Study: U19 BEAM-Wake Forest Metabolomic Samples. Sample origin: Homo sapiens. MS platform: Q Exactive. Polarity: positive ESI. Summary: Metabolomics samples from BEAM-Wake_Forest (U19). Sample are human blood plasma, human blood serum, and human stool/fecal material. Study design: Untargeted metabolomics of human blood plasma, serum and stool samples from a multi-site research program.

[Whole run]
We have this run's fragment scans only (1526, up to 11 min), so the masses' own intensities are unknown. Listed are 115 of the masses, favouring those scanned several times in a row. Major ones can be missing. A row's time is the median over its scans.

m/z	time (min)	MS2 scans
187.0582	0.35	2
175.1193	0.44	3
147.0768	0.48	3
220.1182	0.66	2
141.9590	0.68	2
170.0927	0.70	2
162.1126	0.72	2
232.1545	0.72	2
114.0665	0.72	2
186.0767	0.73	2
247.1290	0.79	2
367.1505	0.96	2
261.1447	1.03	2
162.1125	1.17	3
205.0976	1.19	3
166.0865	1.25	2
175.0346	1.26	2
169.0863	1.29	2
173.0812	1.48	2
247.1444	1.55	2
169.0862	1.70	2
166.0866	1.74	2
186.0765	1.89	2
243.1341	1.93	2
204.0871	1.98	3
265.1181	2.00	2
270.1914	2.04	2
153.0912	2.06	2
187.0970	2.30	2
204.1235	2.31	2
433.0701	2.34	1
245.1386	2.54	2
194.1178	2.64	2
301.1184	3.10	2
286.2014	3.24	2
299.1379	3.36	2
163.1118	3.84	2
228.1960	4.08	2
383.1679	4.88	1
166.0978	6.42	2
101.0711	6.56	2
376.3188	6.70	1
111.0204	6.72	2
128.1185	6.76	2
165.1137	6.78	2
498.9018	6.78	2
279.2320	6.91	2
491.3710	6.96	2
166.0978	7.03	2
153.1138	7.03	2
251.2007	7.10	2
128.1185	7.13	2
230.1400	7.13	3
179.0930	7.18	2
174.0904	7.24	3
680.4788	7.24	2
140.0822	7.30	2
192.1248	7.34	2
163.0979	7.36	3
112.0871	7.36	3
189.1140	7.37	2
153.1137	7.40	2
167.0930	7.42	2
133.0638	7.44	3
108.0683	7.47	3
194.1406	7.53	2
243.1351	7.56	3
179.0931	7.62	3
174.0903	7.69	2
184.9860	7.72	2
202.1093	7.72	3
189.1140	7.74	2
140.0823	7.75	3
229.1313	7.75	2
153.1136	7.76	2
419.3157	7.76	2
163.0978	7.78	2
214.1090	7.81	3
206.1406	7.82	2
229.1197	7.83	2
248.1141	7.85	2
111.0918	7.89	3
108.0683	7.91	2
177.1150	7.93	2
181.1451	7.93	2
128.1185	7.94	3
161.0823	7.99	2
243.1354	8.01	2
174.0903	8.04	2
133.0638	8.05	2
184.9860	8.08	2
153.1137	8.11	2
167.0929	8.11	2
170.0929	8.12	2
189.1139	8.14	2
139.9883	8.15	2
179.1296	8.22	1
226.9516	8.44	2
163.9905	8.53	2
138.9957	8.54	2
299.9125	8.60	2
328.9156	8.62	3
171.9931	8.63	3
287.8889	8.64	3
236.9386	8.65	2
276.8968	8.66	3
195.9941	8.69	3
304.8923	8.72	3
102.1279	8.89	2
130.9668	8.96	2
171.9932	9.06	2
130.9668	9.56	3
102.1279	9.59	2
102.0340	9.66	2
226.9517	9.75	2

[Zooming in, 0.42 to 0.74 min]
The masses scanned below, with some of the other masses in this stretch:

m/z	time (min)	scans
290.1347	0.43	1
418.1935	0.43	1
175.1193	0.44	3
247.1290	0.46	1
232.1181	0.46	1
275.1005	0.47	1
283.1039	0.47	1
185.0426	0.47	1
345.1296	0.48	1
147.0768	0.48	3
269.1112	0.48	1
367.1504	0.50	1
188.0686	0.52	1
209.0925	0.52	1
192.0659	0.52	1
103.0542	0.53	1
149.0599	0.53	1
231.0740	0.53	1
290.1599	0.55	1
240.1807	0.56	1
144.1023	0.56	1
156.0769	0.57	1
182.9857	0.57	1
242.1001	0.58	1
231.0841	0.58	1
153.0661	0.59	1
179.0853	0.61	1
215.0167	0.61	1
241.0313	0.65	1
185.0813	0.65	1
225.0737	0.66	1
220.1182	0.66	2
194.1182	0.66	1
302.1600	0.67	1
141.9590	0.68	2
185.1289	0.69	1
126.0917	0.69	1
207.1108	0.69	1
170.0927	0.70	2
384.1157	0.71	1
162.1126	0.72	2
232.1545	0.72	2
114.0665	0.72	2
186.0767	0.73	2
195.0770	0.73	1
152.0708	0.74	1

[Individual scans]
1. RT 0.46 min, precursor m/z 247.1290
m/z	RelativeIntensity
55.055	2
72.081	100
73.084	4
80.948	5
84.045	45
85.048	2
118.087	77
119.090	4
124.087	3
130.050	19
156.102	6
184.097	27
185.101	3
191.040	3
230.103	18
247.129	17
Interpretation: Likely gamma-glutamylvaline, CC(C)C(NC(=O)CCC(N)C(=O)O)C(=O)O (C10H18N2O5, [M+H]+). Class: Carboxylic acids and derivatives.
Chance of each structure for C10H18N2O5 [M+H]+:
- gamma-glutamylvaline, CC(C)C(NC(=O)CCC(N)C(=O)O)C(=O)O: 70%
- 2-amino-5-[[(1S)-1-carboxybutyl]amino]-5-oxopentanoic acid, CCCC(NC(=O)CCC(N)C(=O)O)C(=O)O: 4%
- not listed: 26%
Peaks:
- m/z 72.081 C4H10N+ valine immonium
- m/z 84.045 C4H6NO+ loss of C6H13NO4
- m/z 118.087 C5H12NO2+ from *NC(C(=O)O)C(C)C
- m/z 130.050 C5H8NO3+ from *C(=O)CCC(N)C(=O)O
- m/z 156.102 C8H14NO2+ loss of C2H5NO3
- m/z 184.097 C9H14NO3+ loss of CH5NO2
- m/z 230.103 C10H16NO5+ loss of NH3
- m/z 247.129 C10H19N2O5+ (precursor)

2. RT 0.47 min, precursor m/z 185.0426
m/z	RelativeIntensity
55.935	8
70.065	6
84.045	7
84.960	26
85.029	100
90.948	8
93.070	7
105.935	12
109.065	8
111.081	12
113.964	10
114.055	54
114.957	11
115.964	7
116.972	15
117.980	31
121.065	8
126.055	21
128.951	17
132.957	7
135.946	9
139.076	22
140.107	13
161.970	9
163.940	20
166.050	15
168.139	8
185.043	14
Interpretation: Best ion formula, uncertain: C6H10NaO5+. This spectrum alone may not be enough to confirm it. Much of the strong signal is not assigned to this ion.

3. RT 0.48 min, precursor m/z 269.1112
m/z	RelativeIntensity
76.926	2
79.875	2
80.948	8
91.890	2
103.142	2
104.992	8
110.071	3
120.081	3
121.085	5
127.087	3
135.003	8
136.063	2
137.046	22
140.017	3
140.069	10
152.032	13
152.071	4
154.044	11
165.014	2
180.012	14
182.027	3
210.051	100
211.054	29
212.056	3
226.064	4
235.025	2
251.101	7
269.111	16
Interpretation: Elutes with scan 1, and together they fit one molecule, C10H18N2O5, as [M+H]+ there and [M+Na]+ here. The ion is then C10H18N2NaO5+.
Peaks:
- m/z 135.003 C2H3N2O5+ loss of C8H15Na
- m/z 140.069 C5H11NNaO2+ loss of C5H7NO3
- m/z 152.032 C5H7NNaO3+ loss of C5H11NO2
- m/z 251.101 C10H16N2NaO4+ loss of H2O
- m/z 269.111 C10H18N2NaO5+ (precursor)

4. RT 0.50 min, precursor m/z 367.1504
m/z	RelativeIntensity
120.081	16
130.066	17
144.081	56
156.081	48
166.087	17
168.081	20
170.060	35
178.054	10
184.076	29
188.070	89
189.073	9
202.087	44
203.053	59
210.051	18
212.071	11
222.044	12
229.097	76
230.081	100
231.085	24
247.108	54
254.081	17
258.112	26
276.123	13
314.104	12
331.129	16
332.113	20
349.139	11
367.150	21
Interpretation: [M+H]+ of C17H22N2O7; probably 1-beta-D-Glucopyranosyl-L-tryptophan, NC(Cc1cn(C2OC(CO)C(O)C(O)C2O)c2ccccc12)C(=O)O or a near isomer.
Peaks:
- m/z 120.081 C8H10N+
- m/z 130.066 C9H8N+
- m/z 144.081 C10H10N+
- m/z 156.081 C11H10N+
- m/z 166.087 C9H12NO2+
- m/z 168.081 C12H10N+ loss of C5H13NO7
- m/z 170.060 C11H8NO+ loss of C6H15NO6
- m/z 184.076 C12H10NO+ loss of C5H13NO6
- m/z 188.070 C11H10NO2+ loss of C6H13NO5
- m/z 202.087 C12H12NO2+ loss of C5H11NO5
- m/z 229.097 C13H13N2O2+ loss of C4H10O5
- m/z 230.081 C13H12NO3+ loss of C4H11NO4
- m/z 247.108 C13H15N2O3+ loss of C4H8O4
- m/z 254.081 C15H12NO3+
- m/z 258.112 C15H16NO3+ loss of C2H7NO4
- m/z 276.123 C15H18NO4+ loss of C2H5NO3
- m/z 314.104 C17H16NO5+ loss of 2 H2O + NH3
- m/z 331.129 C17H19N2O5+ loss of 2 H2O
- m/z 332.113 C17H18NO6+ loss of H2O + NH3
- m/z 349.139 C17H21N2O6+ loss of H2O
- m/z 367.150 C17H23N2O7+ (precursor)

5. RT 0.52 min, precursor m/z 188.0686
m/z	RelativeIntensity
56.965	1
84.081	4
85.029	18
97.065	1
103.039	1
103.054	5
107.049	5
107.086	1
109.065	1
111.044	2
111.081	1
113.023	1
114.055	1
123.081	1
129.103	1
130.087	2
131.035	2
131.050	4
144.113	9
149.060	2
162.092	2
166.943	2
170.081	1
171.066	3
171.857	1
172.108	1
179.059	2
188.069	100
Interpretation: Likely Phenylalanine, NC(Cc1ccccc1)C(=O)O (C9H11NO2, [M+Na]+). This ion alone may not settle the call.
Peaks:
- m/z 84.081 C5H10N+ loss of C4HNaO2
- m/z 85.029 C4H5O2+ loss of C5H6NNa
- m/z 97.065 C6H9O+ loss of C3H2NNaO
- m/z 103.054 C8H7+ loss of CH4NNaO2
- m/z 107.049 C7H7O+ loss of C2H4NNaO
- m/z 107.086 C8H11+ loss of CNNaO2
- m/z 109.065 C7H9O+ loss of C2H2NNaO
- m/z 111.044 C6H7O2+ loss of C3H4NNa
- m/z 111.081 C7H11O+ loss of C2NNaO
- m/z 114.055 C5H8NO2+ loss of C4H3Na
- m/z 123.081 C8H11O+ loss of CNNaO
- m/z 131.035 C6H6NNaO+•
- m/z 131.050 C9H7O+
- m/z 149.060 C9H9O2+ loss of H2NNa
- m/z 171.066 C9H10NNaO+•
- m/z 188.069 C9H11NNaO2+ (precursor)

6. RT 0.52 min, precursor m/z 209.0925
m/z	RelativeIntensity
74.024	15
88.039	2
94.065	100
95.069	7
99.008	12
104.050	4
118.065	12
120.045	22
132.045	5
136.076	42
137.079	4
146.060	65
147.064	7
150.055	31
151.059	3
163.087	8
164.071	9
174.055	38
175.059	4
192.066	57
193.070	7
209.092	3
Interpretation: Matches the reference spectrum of Kynurenine. Formula C10H12N2O3, ion [M+H]+, structure Nc1ccccc1C(=O)CC(N)C(=O)O. Regioisomers cannot be ruled out by MS2. Compound class: Organooxygen compounds.
Peaks:
- m/z 74.024 C2H4NO2+ loss of C8H9NO
- m/z 88.039 C3H6NO2+ loss of C7H7NO
- m/z 94.065 C6H8N+ from *c1ccccc1N
- m/z 99.008 C4H3O3+ loss of C6H10N2
- m/z 104.050 C7H6N+ loss of C3H7NO3
- m/z 118.065 C8H8N+ loss of C2H5NO3
- m/z 120.045 C7H6NO+ from *C(=O)c1ccccc1N
- m/z 132.045 C8H6NO+ loss of C2H7NO2
- m/z 136.076 C8H10NO+ from *CC(=O)c1ccccc1N
- m/z 146.060 C9H8NO+ loss of CH5NO2
- m/z 150.055 C8H8NO2+ loss of C2H5NO
- m/z 163.087 C9H11N2O+ loss of CH2O2
- m/z 164.071 C9H10NO2+ loss of CH3NO
- m/z 174.055 C10H8NO2+ loss of H2O + NH3
- m/z 192.066 C10H10NO3+ loss of NH3
- m/z 209.092 C10H13N2O3+ (precursor)

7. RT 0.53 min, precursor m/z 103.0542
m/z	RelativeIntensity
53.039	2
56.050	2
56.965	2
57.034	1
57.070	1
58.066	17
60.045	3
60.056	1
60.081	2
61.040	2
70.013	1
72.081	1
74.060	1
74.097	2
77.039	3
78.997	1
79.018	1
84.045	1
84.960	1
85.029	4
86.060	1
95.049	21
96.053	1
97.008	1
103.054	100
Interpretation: Best ion formula, uncertain: C8H7+. This ion alone may not settle the call.

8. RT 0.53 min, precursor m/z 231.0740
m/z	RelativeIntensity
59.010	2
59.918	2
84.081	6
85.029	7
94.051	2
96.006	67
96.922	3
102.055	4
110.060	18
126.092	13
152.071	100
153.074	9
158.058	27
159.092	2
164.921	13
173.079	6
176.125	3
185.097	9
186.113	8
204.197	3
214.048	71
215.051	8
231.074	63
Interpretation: Comes out with scan 6, and the two masses fit one molecule, C10H12N2O3, as [M+H]+ there and [M+Na]+ here. Likely Kynurenine, Nc1ccccc1C(=O)CC(N)C(=O)O (C10H12N2O3, [M+Na]+). Class: Organooxygen compounds.
Chance of each structure for C10H12N2O3 [M+Na]+:
- Kynurenine, Nc1ccccc1C(=O)CC(N)C(=O)O: 81%
- not listed: 19%
Peaks:
- m/z 84.081 C5H10N+ loss of C5H2NNaO3
- m/z 85.029 C4H5O2+ loss of C6H7N2NaO
- m/z 96.006 C2H3NNaO2+ loss of C8H9NO
- m/z 110.060 C6H8NO+ loss of C4H4NNaO2
- m/z 126.092 C7H12NO+ loss of C3NNaO2
- m/z 152.071 C8H10NO2+ loss of C2H2NNaO
- m/z 158.058 C8H9NNaO+ loss of C2H3NO2
- m/z 214.048 C10H9NNaO3+ loss of NH3
- m/z 231.074 C10H12N2NaO3+ (precursor)

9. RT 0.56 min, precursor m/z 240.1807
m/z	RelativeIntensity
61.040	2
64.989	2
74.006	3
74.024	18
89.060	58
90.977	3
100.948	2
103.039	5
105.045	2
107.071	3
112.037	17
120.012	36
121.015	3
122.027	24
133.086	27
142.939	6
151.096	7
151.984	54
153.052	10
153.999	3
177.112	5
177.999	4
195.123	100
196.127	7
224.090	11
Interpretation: Tentatively 3,6,9,12-Tetraoxatetradecan-1-ol, CCOCCOCCOCCOCCO (C10H22O5, [M+NH4]+).

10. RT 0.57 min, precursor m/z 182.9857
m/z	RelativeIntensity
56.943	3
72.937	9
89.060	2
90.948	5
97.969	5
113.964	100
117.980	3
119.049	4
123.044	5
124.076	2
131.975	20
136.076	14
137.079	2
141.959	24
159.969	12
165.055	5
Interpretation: Reads as inorganic or metal-containing ion.

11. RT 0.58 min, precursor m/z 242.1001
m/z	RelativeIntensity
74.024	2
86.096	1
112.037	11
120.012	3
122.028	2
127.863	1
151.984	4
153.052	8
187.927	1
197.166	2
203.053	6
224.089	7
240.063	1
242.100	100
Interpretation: [M+Na]+ of C9H17NO5; probably pantothenic acid, CC(C)(CO)C(O)C(=O)NCCC(=O)O or a near isomer. Class: Organooxygen compounds.
Chance of each structure for C9H17NO5 [M+Na]+:
- pantothenic acid, CC(C)(CO)C(O)C(=O)NCCC(=O)O: 42%
- not listed: 58%
Peaks:
- m/z 74.024 C2H4NO2+ loss of C7H13NaO3
- m/z 86.096 C5H12N+ loss of C4H5NaO5
- m/z 112.037 C3H7NNaO2+ loss of C6H10O3
- m/z 153.052 C6H10NaO3+ loss of C3H7NO2
- m/z 224.089 C9H15NNaO4+ loss of H2O
- m/z 242.100 C9H17NNaO5+ (precursor)

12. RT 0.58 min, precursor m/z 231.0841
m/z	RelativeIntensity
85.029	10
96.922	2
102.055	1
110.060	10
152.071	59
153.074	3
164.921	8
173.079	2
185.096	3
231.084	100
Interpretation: Best ion formula, uncertain: C8H16NaO6+. This scan alone may not settle the call.

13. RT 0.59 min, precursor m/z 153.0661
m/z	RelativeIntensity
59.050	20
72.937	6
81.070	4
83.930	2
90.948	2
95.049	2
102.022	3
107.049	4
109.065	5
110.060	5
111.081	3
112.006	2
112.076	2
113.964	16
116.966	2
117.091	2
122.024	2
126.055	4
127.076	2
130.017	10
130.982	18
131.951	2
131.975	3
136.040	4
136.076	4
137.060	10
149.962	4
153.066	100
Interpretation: Ion C7H9N2O2+, likely [M+H]+ of C7H8N2O2; structure open.

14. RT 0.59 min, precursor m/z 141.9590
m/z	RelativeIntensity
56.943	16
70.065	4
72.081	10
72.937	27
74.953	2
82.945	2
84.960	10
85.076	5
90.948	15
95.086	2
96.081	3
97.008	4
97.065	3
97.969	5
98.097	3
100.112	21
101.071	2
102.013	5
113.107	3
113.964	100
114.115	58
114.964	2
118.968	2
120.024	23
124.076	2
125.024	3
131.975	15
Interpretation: Reads as inorganic or metal-containing ion.

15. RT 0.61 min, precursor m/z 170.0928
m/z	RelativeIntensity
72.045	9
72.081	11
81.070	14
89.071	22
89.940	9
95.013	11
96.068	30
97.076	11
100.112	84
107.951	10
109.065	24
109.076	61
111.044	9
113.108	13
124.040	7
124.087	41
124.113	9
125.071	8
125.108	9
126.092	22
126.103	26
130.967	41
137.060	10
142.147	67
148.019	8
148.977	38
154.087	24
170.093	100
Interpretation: Ion C7H12N3O2+, likely [M+H]+ of C7H11N3O2; structure open.

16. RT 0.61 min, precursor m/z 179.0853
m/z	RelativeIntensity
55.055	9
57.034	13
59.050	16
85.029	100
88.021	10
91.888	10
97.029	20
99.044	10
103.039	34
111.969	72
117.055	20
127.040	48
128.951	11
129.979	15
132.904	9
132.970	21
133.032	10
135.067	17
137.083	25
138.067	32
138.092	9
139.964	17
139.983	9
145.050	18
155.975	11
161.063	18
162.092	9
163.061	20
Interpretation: Neutral losses: C3H9NO2 to 88.021. Fragments with one fitting formula: 59.050 C3H7O+, 57.034 C3H5O+, 55.055 C4H7+.

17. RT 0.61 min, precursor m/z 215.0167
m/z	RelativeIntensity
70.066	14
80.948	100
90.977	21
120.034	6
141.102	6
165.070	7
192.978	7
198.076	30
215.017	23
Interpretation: Reads as inorganic or metal-containing ion. This scan alone may not settle the call.

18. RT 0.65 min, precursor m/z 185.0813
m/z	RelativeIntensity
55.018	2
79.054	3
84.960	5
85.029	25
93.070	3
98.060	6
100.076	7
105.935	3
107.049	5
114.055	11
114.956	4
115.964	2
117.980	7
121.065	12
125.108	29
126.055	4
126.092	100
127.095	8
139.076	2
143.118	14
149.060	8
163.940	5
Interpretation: Ion formula C9H13O4+; adduct and structure open. This scan alone may not settle the call. Much of the strong signal is not assigned to this ion.

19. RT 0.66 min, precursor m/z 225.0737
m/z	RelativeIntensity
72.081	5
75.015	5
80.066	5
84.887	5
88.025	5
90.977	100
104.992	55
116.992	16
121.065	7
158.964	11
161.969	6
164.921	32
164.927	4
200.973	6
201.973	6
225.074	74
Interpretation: Ion formula C9H14NaO5+; adduct and structure open. This ion alone may not settle the call. Much of the strong signal is not assigned to this ion.

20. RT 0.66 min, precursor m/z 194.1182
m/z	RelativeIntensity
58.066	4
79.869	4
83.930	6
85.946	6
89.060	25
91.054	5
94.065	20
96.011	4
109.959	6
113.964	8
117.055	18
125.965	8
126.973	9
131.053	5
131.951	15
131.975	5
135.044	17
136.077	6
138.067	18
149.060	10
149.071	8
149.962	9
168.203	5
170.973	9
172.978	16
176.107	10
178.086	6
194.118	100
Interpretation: Best ion formula, uncertain: C11H16NO2+.

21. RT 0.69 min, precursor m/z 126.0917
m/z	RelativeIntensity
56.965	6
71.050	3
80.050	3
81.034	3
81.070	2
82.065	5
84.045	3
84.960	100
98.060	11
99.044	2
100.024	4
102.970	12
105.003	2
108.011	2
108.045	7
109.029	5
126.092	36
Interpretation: Ion formula C7H12NO+; adduct and structure open. Possibly formed in the source. Much of the strong signal is not assigned to this ion.

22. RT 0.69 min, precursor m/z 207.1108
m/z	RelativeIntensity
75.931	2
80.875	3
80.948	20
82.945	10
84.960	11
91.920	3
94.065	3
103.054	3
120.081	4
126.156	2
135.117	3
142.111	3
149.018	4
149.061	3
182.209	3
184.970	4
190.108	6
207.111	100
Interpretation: Reads as inorganic or metal-containing ion. This scan alone may not settle the call.

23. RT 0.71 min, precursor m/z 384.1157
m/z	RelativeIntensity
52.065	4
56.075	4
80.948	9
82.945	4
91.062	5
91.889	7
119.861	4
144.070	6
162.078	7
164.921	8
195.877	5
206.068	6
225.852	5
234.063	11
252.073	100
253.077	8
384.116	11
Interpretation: Likely S-N6-succinyladenosine, O=C(O)CC(Nc1ncnc2c1ncn2C1OC(CO)C(O)C1O)C(=O)O (C14H17N5O8, [M+H]+). This scan alone may not settle the call.
Chance of each structure for C14H17N5O8 [M+H]+:
- S-N6-succinyladenosine, O=C(O)CC(Nc1ncnc2c1ncn2C1OC(CO)C(O)C1O)C(=O)O: 86%
- not listed: 14%
Peaks:
- m/z 162.078 C7H8N5+
- m/z 206.068 C8H8N5O2+ loss of C6H10O6
- m/z 234.063 C9H8N5O3+ loss of C5H10O5
- m/z 252.073 C9H10N5O4+ from *n1cnc2c(NC(CC(=O)O)C(=O)O)ncnc21
- m/z 384.116 C14H18N5O8+ (precursor)

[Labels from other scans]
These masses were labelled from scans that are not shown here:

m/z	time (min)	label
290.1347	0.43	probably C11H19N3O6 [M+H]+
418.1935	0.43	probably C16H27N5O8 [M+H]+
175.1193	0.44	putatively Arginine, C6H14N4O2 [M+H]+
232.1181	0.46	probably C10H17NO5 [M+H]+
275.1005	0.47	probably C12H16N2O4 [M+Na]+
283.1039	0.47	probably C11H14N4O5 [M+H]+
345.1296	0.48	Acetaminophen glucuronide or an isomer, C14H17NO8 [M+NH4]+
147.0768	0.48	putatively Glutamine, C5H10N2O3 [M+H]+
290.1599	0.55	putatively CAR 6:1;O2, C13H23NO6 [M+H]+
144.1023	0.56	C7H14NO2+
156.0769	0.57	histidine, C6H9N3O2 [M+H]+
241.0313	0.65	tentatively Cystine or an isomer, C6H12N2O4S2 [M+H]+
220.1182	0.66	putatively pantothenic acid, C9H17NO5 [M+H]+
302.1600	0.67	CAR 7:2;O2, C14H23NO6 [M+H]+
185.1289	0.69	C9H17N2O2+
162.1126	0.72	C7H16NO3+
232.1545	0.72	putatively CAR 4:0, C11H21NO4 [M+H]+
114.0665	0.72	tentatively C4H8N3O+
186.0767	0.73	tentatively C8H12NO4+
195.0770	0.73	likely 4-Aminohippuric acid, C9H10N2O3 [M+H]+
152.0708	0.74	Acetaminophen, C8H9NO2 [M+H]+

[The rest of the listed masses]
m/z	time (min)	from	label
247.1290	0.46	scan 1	likely gamma-glutamylvaline, C10H18N2O5 [M+H]+
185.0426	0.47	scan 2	tentatively C6H10NaO5+ (the spectrum may be mixed)
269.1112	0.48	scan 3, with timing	probably [M+Na]+ of the molecule that gives 247.1290 (likely gamma-glutamylvaline)
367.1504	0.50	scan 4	likely 1-beta-D-Glucopyranosyl-L-tryptophan or an isomer, C17H22N2O7 [M+H]+
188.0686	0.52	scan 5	likely Phenylalanine, C9H11NO2 [M+Na]+
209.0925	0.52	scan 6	putatively Kynurenine, C10H12N2O3 [M+H]+
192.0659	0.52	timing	probably [M+H-NH3]+ of the molecule that gives 209.0925 (putatively Kynurenine)
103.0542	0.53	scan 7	tentatively C8H7+
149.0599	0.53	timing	probably [M+H-NH3]+ of the molecule that gives 188.0686 (likely Phenylalanine)
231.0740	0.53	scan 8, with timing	probably [M+Na]+ of the molecule that gives 209.0925 (putatively Kynurenine)
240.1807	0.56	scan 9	tentatively 3,6,9,12-Tetraoxatetradecan-1-ol, C10H22O5 [M+NH4]+, usually a lab contaminant
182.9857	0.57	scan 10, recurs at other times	probably an inorganic or metal-containing ion (perhaps background, or a peak's tail)
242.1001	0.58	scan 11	likely pantothenic acid or an isomer, C9H17NO5 [M+Na]+
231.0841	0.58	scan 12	tentatively C8H16NaO6+
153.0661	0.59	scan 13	probably C7H8N2O2 [M+H]+
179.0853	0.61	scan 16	not assigned
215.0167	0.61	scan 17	probably an inorganic or metal-containing ion
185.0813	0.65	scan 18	probably C9H13O4+ (the spectrum may be mixed)
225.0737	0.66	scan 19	probably C9H14NaO5+ (the spectrum may be mixed)
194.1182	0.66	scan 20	tentatively C11H16NO2+
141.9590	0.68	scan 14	probably an inorganic or metal-containing ion
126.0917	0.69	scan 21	probably C7H12NO+ (the spectrum may be mixed)
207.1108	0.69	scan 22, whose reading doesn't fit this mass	not assigned
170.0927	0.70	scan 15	probably C7H11N3O2 [M+H]+
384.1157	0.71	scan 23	likely S-N6-succinyladenosine, C14H17N5O8 [M+H]+

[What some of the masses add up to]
- At 0.46 min, 2 masses probably come from one molecule, likely gamma-glutamylvaline (C10H18N2O5): 247.1290 [M+H]+ and 269.1112 [M+Na]+.
- At 0.52 min, 2 masses probably come from one molecule, likely Phenylalanine (C9H11NO2): 188.0686 [M+Na]+ and 149.0599 [M+H-NH3]+.
- At 0.52 min, 3 masses probably come from one molecule, putatively Kynurenine (C10H12N2O3): 209.0925 [M+H]+, 231.0740 [M+Na]+ and 192.0659 [M+H-NH3]+.